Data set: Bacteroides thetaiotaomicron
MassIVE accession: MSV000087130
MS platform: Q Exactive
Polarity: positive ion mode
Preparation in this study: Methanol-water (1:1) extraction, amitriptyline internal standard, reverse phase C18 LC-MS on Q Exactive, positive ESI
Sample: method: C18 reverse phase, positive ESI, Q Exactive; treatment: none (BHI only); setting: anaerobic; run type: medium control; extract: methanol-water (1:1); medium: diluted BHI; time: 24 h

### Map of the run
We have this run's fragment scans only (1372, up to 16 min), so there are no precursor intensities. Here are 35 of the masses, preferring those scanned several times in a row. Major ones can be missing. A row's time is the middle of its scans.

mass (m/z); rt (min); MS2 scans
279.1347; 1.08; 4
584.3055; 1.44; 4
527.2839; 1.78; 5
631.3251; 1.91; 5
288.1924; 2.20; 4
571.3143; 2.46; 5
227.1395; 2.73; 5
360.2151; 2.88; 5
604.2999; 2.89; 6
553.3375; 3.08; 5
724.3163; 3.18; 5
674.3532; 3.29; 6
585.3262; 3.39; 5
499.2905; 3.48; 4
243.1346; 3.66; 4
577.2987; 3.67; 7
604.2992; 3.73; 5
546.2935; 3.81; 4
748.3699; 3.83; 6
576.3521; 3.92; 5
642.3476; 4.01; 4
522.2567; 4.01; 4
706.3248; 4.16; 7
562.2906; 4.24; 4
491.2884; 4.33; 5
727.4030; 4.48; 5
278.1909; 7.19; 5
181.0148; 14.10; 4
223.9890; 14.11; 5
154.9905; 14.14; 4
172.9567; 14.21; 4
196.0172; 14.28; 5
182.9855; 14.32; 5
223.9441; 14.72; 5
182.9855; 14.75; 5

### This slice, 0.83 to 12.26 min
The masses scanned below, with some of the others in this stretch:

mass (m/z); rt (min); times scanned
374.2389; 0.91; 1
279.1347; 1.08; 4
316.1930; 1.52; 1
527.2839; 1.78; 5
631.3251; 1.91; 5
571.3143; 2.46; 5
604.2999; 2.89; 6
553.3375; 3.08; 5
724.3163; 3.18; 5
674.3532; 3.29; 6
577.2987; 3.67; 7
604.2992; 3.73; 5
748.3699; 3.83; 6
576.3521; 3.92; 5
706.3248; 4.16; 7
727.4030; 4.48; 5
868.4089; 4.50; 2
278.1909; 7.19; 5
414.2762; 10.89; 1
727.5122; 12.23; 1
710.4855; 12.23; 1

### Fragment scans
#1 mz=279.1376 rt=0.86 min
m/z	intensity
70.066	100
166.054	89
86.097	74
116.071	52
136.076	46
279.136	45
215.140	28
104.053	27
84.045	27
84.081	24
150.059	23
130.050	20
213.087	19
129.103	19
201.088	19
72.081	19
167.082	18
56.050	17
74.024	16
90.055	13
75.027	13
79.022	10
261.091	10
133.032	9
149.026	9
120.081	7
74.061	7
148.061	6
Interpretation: Fragments with one fitting formula: 148.061 C5H10NO4+, 130.050 C5H8NO3+, 129.103 C6H13N2O+, 120.081 C8H10N+, 116.071 C5H10NO2+, 90.055 C3H8NO2+, 86.097 C5H12N+, 84.081 C5H10N+, 84.045 C4H6NO+, 74.061 C3H8NO+, 74.024 C2H4NO2+, 72.081 C4H10N+, 70.066 C4H8N+, 56.050 C3H6N+. Possible markers: 86.097 (leucine or isoleucine immonium), 84.081 (lysine or pipecolate immonium), 84.045 (glutamate or glutamine fragment). Ranked ion formulas (unconfirmed): C11H23N2O4S+, score 0.50. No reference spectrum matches. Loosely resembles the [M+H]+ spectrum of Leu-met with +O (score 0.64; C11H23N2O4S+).

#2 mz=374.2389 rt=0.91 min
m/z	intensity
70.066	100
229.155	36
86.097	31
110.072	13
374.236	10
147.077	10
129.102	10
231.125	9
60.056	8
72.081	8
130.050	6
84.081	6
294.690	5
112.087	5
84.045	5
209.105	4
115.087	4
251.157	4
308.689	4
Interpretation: Fragments with one fitting formula: 147.077 C5H11N2O3+, 130.050 C5H8NO3+, 129.102 C6H13N2O+, 110.072 C5H8N3+, 86.097 C5H12N+, 84.081 C5H10N+, 72.081 C4H10N+, 70.066 C4H8N+. Possible markers: 86.097 (leucine or isoleucine immonium), 70.066 (proline immonium). No confident formula. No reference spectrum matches.

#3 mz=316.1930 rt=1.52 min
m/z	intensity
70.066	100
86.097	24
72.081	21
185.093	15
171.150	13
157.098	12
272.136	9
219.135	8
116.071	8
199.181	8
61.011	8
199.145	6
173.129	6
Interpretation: Fragments with one fitting formula: 116.071 C5H10NO2+, 86.097 C5H12N+, 72.081 C4H10N+, 70.066 C4H8N+. Possible markers: 86.097 (leucine or isoleucine immonium), 70.066 (proline immonium). No confident formula. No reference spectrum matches.

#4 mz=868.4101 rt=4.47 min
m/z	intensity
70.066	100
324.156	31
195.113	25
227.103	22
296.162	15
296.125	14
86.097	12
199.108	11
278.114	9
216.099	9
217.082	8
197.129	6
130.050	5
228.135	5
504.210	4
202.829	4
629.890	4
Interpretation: Likely formula C37H57N9O15 ([M+H]+, ion C37H58N9O15+).
Peak assignments: 278.114 C13H16N3O4+ | 228.135 C10H18N3O3+ | 227.103 C10H15N2O4+ | 217.082 C8H13N2O5+ | 199.108 C9H15N2O3+ | 197.129 C10H17N2O2+ | 195.113 C10H15N2O2+ | 130.050 C5H8NO3+ | 86.097 C5H12N+ | 70.066 C4H8N+

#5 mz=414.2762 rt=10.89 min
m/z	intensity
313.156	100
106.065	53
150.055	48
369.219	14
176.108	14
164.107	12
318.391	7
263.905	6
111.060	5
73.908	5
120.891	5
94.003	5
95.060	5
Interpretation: Best ion formula, uncertain: C24H36N3O3+.
Peak assignments: 369.219 C22H29N2O3+ loss of C2H7N | 313.156 C18H21N2O3+ | 176.108 C11H14NO+ | 164.107 C10H14NO+ | 150.055 C8H8NO2+ | 106.065 C7H8N+ | 95.060 C5H7N2+ | 94.003 C3N3O+

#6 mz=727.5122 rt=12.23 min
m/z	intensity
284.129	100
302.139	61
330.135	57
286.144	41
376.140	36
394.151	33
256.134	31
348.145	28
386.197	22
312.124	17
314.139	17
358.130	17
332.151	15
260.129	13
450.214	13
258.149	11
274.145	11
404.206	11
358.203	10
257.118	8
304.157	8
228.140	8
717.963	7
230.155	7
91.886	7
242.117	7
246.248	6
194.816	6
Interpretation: Ranked ion formulas (unconfirmed): C39H71N2O10+, score 0.50. If C39H71N2O10+: peaks explained: 394.151 C19H24NO8+, 386.197 C22H28NO5+, 376.140 C19H22NO7+, 358.203 C21H28NO4+, 358.130 C19H20NO6+, 348.145 C18H22NO6+, 332.151 C18H22NO5+, 330.135 C18H20NO5+, 314.139 C18H20NO4+, 312.124 C18H18NO4+, 302.139 C17H20NO4+, 286.144 C17H20NO3+, 284.129 C17H18NO3+, 274.145 C16H20NO3+, 260.129 C15H18NO3+, 258.149 C16H20NO2+, 257.118 C16H17O3+, 256.134 C16H18NO2+, 242.117 C15H16NO2+, 230.155 C15H20NO+. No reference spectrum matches.

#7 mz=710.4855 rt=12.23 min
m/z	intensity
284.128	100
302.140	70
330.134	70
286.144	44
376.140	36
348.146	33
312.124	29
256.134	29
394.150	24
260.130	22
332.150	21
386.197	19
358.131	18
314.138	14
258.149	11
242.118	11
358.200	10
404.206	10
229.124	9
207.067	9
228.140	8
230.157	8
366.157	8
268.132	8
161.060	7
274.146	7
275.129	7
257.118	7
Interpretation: Ranked ion formulas (unconfirmed): C39H68NO10+, score 0.85. If C39H68NO10+: assigned ions: 386.197 C22H28NO5+, 376.140 C19H22NO7+, 358.131 C19H20NO6+, 348.146 C18H22NO6+, 332.150 C18H22NO5+, 330.134 C18H20NO5+, 314.138 C18H20NO4+, 312.124 C18H18NO4+, 302.140 C17H20NO4+, 286.144 C17H20NO3+, 284.128 C17H18NO3+, 275.129 C16H19O4+, 260.130 C15H18NO3+, 258.149 C16H20NO2+, 257.118 C16H17O3+, 256.134 C16H18NO2+, 242.118 C15H16NO2+, 207.067 C11H11O4+, 161.060 C10H9O2+. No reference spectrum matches.

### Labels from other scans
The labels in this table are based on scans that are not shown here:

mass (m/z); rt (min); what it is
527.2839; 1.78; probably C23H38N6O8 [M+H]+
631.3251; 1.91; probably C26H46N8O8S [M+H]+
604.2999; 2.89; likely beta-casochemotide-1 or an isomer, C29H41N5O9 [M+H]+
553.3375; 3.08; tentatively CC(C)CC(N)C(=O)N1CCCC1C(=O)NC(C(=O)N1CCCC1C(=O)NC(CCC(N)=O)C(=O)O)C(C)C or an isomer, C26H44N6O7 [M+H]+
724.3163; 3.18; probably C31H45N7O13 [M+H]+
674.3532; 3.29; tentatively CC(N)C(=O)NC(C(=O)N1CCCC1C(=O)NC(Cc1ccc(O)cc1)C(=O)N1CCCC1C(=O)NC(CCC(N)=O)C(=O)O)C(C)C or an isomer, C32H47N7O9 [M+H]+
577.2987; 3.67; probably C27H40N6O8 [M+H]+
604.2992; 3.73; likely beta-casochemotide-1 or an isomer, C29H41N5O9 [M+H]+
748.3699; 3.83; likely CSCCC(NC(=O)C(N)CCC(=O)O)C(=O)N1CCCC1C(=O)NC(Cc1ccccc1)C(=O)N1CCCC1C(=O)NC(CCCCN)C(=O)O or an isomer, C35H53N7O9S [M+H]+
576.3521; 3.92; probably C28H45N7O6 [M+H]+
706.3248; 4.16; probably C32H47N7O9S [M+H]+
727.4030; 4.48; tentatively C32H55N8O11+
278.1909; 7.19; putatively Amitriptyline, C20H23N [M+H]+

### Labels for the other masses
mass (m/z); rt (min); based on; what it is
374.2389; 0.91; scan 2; unassigned
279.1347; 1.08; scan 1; unassigned
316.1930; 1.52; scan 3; unassigned
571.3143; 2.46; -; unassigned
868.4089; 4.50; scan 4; probably C37H57N9O15 [M+H]+
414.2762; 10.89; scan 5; tentatively C24H36N3O3+
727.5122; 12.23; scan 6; unassigned
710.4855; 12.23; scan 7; unassigned